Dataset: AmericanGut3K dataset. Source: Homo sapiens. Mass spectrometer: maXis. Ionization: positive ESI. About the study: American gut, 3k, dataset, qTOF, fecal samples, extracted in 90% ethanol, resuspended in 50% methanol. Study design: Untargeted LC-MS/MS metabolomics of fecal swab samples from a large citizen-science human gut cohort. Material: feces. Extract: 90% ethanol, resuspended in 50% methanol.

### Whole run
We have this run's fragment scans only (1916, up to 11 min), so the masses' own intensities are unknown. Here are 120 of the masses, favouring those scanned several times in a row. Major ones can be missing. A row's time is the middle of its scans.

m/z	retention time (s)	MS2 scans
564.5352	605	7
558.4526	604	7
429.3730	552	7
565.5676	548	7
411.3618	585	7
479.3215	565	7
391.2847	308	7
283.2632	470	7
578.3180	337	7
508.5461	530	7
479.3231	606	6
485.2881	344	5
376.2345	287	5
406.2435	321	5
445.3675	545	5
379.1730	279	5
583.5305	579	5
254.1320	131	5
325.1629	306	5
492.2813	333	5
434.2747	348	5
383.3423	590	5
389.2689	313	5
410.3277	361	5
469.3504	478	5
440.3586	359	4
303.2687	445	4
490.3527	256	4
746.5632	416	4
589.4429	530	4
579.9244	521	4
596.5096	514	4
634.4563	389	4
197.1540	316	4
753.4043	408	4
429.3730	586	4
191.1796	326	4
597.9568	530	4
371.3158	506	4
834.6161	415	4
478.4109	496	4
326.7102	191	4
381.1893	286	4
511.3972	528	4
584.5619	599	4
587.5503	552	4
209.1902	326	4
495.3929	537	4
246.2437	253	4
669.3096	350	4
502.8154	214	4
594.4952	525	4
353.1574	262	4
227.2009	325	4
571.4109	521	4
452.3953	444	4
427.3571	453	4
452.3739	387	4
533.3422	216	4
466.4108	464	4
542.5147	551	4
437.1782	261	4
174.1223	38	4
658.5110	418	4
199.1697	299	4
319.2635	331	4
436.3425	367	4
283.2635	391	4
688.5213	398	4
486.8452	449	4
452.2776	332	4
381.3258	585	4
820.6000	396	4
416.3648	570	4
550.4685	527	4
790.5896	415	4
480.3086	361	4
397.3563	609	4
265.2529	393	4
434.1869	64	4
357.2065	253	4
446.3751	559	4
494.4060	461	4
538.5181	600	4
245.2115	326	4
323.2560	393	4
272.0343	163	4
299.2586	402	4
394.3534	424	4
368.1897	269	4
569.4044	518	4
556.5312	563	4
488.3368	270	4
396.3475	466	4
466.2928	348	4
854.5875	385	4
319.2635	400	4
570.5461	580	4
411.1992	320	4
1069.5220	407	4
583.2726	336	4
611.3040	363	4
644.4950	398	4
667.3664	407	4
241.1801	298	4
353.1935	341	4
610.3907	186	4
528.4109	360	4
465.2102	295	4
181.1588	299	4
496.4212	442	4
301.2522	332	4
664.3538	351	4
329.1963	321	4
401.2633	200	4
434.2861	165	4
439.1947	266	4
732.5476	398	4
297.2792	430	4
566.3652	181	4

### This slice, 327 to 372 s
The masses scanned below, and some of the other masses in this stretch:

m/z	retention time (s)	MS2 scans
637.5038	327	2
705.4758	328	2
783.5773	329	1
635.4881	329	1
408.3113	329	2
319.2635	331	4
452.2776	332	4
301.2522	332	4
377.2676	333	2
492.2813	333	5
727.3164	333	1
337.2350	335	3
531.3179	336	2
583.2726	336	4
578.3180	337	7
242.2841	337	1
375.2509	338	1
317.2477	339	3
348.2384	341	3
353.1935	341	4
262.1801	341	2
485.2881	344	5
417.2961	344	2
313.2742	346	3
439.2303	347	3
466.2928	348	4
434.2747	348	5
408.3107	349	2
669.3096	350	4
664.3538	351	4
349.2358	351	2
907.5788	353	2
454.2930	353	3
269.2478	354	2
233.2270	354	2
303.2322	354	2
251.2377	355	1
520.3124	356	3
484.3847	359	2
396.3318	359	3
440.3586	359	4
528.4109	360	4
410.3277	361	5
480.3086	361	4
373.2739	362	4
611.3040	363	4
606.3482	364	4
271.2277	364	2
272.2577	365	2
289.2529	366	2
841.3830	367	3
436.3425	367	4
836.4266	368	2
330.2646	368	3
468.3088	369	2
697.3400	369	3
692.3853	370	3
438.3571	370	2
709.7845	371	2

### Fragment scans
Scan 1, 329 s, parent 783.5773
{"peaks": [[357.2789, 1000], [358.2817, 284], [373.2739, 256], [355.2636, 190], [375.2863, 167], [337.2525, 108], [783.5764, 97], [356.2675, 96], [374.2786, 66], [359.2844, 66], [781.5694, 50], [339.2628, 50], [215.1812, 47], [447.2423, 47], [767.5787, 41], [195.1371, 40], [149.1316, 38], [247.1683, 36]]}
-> Best ion formula, uncertain: C48H79O8+. A better scan would help confirm this.
Peak assignments:
- 337.2525: C24H33O+
- 355.2636: C24H35O2+
- 357.2789: C24H37O2+
- 373.2739: C24H37O3+
Structure candidates for C48H78O8 [M+H]+, most likely first:
- CC(CCC(=O)O)C1CCC2C3C(O)CC4CC(OC(=O)CCC(C)C5CCC6C7C(O)CC8CC(O)CCC8(C)C7CC(O)C56C)CCC4(C)C3CCC12C, p=0.25
- CC(CCC(=O)OC1CCC2(C)C(C1)CC(O)C1C2CC(O)C2(C)C(C(C)CCC(=O)O)CCC12)C1CCC2C3CCC4CC(O)CCC4(C)C3CC(O)C12C, p=0.04
- CC(CCC(=O)OC1CCC2(C)C(C1)CC(O)C1C2CC(O)C2(C)C(C(C)CCC(=O)O)CCC12)C1CCC2C3C(O)CC4CC(O)CCC4(C)C3CCC12C, p=0.03
- not listed, p=0.68

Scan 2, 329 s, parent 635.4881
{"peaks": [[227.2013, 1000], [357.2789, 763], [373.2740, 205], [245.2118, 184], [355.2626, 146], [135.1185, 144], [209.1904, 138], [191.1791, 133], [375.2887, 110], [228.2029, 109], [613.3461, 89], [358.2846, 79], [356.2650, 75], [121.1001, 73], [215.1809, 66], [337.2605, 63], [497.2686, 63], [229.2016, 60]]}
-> Best ion formula, uncertain: C38H67O7+.
Peak assignments:
- 191.1791: C14H23+
- 209.1904: C14H25O+
- 227.2013: C14H27O2+
- 245.2118: C14H29O3+
- 357.2789: C24H37O2+
- 373.2740: C24H37O3+
- 375.2887: C24H39O3+

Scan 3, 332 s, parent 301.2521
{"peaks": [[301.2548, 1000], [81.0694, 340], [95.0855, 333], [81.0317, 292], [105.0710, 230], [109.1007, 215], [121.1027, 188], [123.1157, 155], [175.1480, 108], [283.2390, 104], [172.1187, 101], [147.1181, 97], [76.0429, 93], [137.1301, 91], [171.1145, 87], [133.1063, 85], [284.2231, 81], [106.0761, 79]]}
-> Fragments with one fitting formula: 109.1007 C8H13+, 95.0855 C7H11+, 81.0694 C6H9+.

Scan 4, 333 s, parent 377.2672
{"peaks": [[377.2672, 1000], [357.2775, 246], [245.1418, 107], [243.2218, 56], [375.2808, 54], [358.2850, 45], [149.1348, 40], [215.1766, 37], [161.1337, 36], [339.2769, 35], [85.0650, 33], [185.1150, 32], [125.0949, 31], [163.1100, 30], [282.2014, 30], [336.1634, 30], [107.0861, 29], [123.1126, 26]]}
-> Fragments with one fitting formula: 85.0650 C5H9O+.

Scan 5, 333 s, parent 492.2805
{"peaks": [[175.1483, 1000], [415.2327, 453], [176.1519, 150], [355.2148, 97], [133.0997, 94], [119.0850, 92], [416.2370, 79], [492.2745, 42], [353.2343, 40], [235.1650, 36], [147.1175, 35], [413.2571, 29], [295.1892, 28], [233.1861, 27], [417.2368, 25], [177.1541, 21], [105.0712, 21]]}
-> Ion C23H42NO10+, likely [M+NH4]+ of C23H38O10; structure open.
Peak assignments:
- 119.0850: C9H11+
- 175.1483: C13H19+
- 415.2327: C21H35O8+ (C2H7NO2 lost)
- 492.2745: precursor
Structure candidates for C23H38O10 [M+NH4]+, most likely first:
- (4,6,7,9-tetraacetyloxy-5-propyldecan-2-yl) acetate, CCCC(C(CC(C)OC(C)=O)OC(C)=O)C(OC(C)=O)C(CC(C)OC(C)=O)OC(C)=O, p=0.09
- CCCC(CC(CC(CC(CC(C)OC(C)=O)OC(C)=O)OC(C)=O)OC(C)=O)OC(C)=O (in silico), p=0.05
- not listed, p=0.86

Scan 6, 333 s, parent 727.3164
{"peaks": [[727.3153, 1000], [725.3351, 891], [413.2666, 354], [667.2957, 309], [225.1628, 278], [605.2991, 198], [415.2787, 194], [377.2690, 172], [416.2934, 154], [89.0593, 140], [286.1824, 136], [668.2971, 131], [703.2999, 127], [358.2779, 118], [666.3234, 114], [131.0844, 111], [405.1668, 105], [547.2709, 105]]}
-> Best ion formula, uncertain: C33H52NaO16+. Another ion of the same compound would help confirm this.

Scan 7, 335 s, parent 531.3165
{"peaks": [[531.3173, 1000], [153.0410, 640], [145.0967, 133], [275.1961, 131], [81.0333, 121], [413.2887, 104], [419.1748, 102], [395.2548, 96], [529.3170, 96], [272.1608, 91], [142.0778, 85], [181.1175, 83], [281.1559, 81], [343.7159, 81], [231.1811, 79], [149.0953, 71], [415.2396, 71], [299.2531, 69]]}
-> Fragments with one fitting formula: 145.0967 C6H13N2O2+, 81.0333 C5H5O+.

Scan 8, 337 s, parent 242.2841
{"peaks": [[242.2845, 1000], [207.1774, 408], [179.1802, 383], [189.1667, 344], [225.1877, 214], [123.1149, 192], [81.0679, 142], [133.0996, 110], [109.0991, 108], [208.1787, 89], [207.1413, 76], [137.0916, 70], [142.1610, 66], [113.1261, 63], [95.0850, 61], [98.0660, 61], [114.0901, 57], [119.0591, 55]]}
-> Best ion formula, uncertain: C16H36N+. Much of the strong signal is not assigned to this ion.

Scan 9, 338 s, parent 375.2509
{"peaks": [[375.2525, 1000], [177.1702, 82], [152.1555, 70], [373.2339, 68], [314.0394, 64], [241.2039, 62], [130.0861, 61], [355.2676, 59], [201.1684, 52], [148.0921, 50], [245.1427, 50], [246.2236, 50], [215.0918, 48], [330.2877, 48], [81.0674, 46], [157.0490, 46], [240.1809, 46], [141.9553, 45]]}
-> Best ion formula, uncertain: C21H36NaO4+. Another ion of the same compound would help confirm this.

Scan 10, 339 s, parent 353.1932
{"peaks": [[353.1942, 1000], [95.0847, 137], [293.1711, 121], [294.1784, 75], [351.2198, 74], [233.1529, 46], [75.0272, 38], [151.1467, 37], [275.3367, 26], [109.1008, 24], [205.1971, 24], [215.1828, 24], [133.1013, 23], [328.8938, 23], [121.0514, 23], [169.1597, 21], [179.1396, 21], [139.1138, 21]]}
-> Best ion formula, uncertain: C17H30NaO6+.

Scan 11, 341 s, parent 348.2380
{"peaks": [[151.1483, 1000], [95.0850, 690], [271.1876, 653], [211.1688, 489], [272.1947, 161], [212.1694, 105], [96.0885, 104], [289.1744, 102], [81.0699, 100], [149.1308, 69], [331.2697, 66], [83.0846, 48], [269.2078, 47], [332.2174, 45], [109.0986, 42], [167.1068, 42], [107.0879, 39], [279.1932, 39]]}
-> Ion C17H34NO6+, likely [M+NH4]+ of C17H30O6; structure open. A better scan would help confirm this.
Peak assignments:
- 81.0699: C6H9+
- 83.0846: C6H11+
- 95.0850: C7H11+
- 151.1483: C11H19+
- 167.1068: C10H15O2+
- 211.1688: C13H23O2+

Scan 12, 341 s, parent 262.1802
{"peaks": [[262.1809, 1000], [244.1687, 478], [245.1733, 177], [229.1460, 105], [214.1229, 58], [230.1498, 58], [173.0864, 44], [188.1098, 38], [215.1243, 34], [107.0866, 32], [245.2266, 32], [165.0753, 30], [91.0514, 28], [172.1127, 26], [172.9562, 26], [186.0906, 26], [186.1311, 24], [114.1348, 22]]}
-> Ion C16H24NO2+, likely [M+H]+ of C16H23NO2; structure open. A better scan would help confirm this.
Peak assignments:
- 172.1127: C12H14N+ (C4H10O2 lost)
- 214.1229: C14H16NO+
- 229.1460: C15H19NO+•
- 244.1687: C16H22NO+ (H2O lost)
- 262.1809: precursor

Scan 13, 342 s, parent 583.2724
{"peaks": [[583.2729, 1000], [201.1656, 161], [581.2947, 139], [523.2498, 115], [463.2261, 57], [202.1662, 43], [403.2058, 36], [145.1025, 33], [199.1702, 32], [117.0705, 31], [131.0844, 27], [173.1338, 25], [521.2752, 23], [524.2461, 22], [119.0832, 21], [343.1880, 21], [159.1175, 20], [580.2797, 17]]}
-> Best ion formula, uncertain: C27H44NaO12+. A better scan would help confirm this.

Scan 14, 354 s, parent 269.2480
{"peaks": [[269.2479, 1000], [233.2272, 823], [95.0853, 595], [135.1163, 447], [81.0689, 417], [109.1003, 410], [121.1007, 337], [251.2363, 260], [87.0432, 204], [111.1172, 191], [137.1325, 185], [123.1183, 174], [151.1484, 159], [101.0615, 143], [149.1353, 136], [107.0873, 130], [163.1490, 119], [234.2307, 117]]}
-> Composition C17H33O2+; not identified further.
Peak assignments:
- 81.0689: C6H9+
- 87.0432: C4H7O2+
- 95.0853: C7H11+
- 109.1003: C8H13+
- 111.1172: C8H15+
- 121.1007: C9H13+
- 135.1163: C10H15+
- 137.1325: C10H17+
- 151.1484: C11H19+
- 233.2272: C17H29+ (2 H2O lost)
- 251.2363: C17H31O+ (H2O lost)
- 269.2479: precursor

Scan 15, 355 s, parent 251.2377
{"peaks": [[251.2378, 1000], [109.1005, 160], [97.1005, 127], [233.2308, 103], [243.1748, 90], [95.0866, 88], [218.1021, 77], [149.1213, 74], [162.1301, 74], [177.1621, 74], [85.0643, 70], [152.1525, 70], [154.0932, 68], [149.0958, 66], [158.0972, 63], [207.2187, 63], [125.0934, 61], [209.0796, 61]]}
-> Best ion formula, uncertain: C17H31O+.

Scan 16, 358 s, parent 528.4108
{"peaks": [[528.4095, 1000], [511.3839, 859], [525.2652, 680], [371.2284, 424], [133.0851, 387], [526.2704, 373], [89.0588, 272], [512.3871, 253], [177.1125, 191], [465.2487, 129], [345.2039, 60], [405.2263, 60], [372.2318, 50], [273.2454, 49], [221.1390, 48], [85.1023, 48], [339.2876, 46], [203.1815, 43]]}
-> Ion C26H58NO9+, likely [M+NH4]+ of C26H54O9; structure open.
Peak assignments:
- 89.0588: C4H9O2+
- 221.1390: C10H21O5+
- 371.2284: C16H35O9+
- 511.3839: C26H55O9+ (NH3 lost)
- 528.4095: precursor
Structure candidates for C26H54O9 [M+NH4]+, most likely first:
- CCCCCCCCCCOCCOCCOCCOCCOCCOCCOCCOCCO, p=0.45
- CC(C)CCCCCCCOCCOCCOCCOCCOCCOCCOCCOCCO, p=0.05
- CCCCCC(CCC)COCCOCCOCCOCCOCCOCCOCCOCCO, p=0.04
- not listed, p=0.46

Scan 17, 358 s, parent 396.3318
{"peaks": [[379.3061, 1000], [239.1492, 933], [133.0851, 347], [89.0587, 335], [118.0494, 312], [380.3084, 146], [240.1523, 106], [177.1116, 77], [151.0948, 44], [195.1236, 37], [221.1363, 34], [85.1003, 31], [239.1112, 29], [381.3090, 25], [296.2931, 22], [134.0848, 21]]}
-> Composition C20H46NO6+; not identified further.
Peak assignments:
- 89.0587: C4H9O2+
- 239.1492: C10H23O6+
- 379.3061: C20H43O6+ (NH3 lost)

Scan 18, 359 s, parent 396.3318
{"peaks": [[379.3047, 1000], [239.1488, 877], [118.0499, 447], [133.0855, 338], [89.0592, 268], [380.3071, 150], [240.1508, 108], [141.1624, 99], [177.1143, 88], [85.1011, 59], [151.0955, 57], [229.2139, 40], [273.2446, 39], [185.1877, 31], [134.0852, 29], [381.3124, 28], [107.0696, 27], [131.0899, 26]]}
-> Composition C20H46NO6+; not identified further.
Peak assignments:
- 85.1011: C6H13+
- 89.0592: C4H9O2+
- 151.0955: C6H15O4+
- 239.1488: C10H23O6+
- 379.3047: C20H43O6+ (NH3 lost)

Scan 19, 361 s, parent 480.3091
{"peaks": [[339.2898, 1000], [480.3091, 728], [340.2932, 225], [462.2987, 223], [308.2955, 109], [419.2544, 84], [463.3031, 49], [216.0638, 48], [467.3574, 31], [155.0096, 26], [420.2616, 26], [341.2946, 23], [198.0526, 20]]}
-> Lipid: LPE 18:1 (C23H46NO7P, [M+H]+).
Peak assignments:
- 216.0638: C5H15NO6P+
- 308.2955: C20H38NO+
- 339.2898: C21H39O3+
- 419.2544: C21H40O6P+ (C2H7NO lost)
- 462.2987: C23H45NO6P+ (H2O lost)
- 480.3091: precursor

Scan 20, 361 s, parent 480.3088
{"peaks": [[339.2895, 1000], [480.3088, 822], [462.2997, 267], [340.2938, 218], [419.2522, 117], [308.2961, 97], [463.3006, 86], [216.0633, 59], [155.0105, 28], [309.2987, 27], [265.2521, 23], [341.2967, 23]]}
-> Level 3: LPE 18:1 | C23H46NO7P | [M+H]+.
Peak assignments:
- 216.0633: C5H15NO6P+
- 339.2895: C21H39O3+
- 480.3088: precursor

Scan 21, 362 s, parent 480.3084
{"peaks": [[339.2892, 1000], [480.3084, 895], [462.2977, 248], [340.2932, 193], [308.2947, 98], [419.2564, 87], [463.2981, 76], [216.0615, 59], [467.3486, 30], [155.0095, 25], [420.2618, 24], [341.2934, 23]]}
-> [M+H]+ of LPE 18:1, C23H46NO7P (rule-based lipid annotation).
Peak assignments:
- 308.2947: C20H38NO+
- 339.2892: C21H39O3+
- 419.2564: C21H40O6P+ (C2H7NO lost)
- 462.2977: C23H45NO6P+ (H2O lost)
- 480.3084: precursor

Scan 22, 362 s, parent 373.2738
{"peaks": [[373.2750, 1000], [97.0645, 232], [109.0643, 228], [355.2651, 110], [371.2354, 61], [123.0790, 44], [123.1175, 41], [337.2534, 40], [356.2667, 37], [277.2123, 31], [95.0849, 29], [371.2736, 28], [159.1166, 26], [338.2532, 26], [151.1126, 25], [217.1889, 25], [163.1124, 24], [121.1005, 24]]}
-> Composition C24H37O3+; not identified further. Class: Steroids and steroid derivatives.
Peak assignments:
- 95.0849: C7H11+
- 97.0645: C6H9O+
- 109.0643: C7H9O+
- 121.1005: C9H13+
- 123.1175: C9H15+
- 151.1126: C10H15O+
- 159.1166: C12H15+
- 163.1124: C11H15O+
- 337.2534: C24H33O+ (2 H2O lost)
- 373.2750: precursor
Structure candidates for C24H36O3 [M+H]+, most likely first:
- CC(=O)OCC(C)C1CCC2C3CCC4=CC(=O)CCC4(C)C3CCC12C, p=0.05
- CCC1CC2C3CCC4=CC(=O)CCC4(C)C3CCC2(C)C1CCC(=O)O, p=0.04
- CC(=O)C1CCC2(C)C3CCC4=CC(=O)CCC4(C)C3CCC12CCCO, p=0.03
- not listed, p=0.88

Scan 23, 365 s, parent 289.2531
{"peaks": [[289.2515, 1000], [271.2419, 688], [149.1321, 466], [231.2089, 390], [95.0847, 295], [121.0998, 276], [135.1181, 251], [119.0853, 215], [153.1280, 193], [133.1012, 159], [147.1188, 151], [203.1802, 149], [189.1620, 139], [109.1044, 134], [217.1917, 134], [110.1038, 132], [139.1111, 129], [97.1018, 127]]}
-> Composition C20H33O+; not identified further.
Peak assignments:
- 95.0847: C7H11+
- 97.1018: C7H13+
- 119.0853: C9H11+
- 139.1111: C9H15O+
- 149.1321: C11H17+
- 153.1280: C10H17O+
- 203.1802: C15H23+ (C5H10O lost)
- 271.2419: C20H31+ (H2O lost)
- 289.2515: precursor

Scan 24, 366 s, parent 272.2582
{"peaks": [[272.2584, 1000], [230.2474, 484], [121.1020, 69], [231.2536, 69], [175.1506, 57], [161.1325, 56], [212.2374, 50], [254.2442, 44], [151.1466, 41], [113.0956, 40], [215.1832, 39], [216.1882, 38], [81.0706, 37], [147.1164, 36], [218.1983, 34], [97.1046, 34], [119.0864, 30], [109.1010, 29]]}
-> Composition C16H34NO2+; not identified further.
Peak assignments:
- 81.0706: C6H9+
- 109.1010: C8H13+
- 113.0956: C7H13O+
- 119.0864: C9H11+
- 121.1020: C9H13+
- 147.1164: C11H15+
- 212.2374: C14H30N+ (C2H4O2 lost)
- 230.2474: C14H32NO+ (C2H2O lost)
- 272.2584: precursor

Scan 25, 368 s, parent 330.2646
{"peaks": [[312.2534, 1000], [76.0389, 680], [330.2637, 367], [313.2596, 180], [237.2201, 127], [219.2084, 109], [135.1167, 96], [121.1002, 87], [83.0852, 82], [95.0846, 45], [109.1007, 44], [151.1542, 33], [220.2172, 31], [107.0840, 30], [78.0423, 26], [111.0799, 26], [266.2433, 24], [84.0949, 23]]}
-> Putatively 3-hydroxyhexadecanoyl glycine (C18H35NO4, [M+H]+): CCCCCCCCCCCCCC(O)CC(=O)NCC(=O)O The spectrum does not place double bonds or branches.
Peak assignments:
- 76.0389: C2H6NO2+
- 83.0852: C6H11+
- 95.0846: C7H11+
- 109.1007: C8H13+
- 111.0799: C7H11O+
- 121.1002: C9H13+
- 135.1167: C10H15+
- 312.2534: C18H34NO3+ (H2O lost)
- 330.2637: precursor

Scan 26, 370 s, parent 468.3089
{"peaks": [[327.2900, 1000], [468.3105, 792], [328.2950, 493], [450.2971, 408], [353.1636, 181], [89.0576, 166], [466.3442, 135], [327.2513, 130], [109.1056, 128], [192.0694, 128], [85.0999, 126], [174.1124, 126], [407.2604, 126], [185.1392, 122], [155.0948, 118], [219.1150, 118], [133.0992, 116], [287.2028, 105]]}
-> LPE 17:0, C22H46NO7P, [M+H]+; lysophosphatidylethanolamine by its class-specific fragments.
Peak assignments:
- 174.1124: C8H16NO3+
- 219.1150: C10H20O3P+
- 327.2900: C20H39O3+
- 450.2971: C22H45NO6P+ (H2O lost)
- 468.3105: precursor

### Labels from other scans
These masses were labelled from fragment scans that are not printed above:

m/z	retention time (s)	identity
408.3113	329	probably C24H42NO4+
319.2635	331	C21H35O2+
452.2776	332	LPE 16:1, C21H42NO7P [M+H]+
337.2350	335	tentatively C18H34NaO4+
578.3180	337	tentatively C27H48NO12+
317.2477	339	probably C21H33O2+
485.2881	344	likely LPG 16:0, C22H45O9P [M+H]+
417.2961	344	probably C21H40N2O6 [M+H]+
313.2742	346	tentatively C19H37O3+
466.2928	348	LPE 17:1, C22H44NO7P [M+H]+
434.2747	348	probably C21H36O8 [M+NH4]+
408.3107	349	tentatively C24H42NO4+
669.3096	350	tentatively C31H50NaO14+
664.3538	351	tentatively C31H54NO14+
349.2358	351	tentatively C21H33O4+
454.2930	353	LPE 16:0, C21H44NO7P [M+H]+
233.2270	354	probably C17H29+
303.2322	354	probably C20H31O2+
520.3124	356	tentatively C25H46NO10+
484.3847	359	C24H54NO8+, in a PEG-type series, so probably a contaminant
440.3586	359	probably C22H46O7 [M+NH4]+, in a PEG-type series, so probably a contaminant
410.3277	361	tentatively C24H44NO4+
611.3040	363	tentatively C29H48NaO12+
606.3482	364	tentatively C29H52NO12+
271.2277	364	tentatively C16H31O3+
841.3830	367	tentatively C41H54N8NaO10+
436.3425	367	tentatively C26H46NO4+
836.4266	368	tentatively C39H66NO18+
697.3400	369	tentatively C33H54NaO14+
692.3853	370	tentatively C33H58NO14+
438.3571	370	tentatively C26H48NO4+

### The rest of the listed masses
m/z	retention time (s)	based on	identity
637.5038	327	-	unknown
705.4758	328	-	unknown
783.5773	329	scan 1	tentatively C48H79O8+
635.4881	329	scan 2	tentatively C38H67O7+
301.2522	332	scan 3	unknown
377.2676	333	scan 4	unknown
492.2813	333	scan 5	probably C23H38O10 [M+NH4]+
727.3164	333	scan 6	tentatively C33H52NaO16+
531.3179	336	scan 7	unknown
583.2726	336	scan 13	tentatively C27H44NaO12+
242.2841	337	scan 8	tentatively C16H36N+ (the spectrum may be mixed)
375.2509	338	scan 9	tentatively C21H36NaO4+
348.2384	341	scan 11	probably C17H30O6 [M+NH4]+
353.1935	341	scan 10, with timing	probably [M+Na]+ of the molecule that gives 348.2384 (C17H30O6)
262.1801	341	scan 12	probably C16H23NO2 [M+H]+
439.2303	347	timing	probably [M+Na]+ of the molecule that gives 434.2747 (C21H36O8)
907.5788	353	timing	probably [2M+H]+ of the molecule that gives 454.2930 (LPE 16:0)
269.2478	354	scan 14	C17H33O2+
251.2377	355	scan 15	tentatively C17H31O+
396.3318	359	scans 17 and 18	C20H46NO6+, in a PEG-type series, so probably a contaminant
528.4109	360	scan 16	probably C26H54O9 [M+NH4]+, in a PEG-type series, so probably a contaminant
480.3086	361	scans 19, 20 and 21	LPE 18:1, C23H46NO7P [M+H]+
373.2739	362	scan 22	C24H37O3+
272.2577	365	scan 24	C16H34NO2+
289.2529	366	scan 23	C20H33O+
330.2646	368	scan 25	putatively 3-hydroxyhexadecanoyl glycine or an isomer, C18H35NO4 [M+H]+
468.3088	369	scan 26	LPE 17:0, C22H46NO7P [M+H]+
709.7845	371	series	likely an ethoxylated polymer, in a series with steps of C2H4O

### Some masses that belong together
- At 341 s, 2 masses probably come from one molecule, C17H30O6: 348.2384 [M+NH4]+ and 353.1935 [M+Na]+.
- At 348 s, 2 masses probably come from one molecule, C21H36O8: 434.2747 [M+NH4]+ and 439.2303 [M+Na]+.
- At 353 s, 2 masses probably come from one molecule, LPE 16:0 (C21H44NO7P): 454.2930 [M+H]+ and 907.5788 [2M+H]+.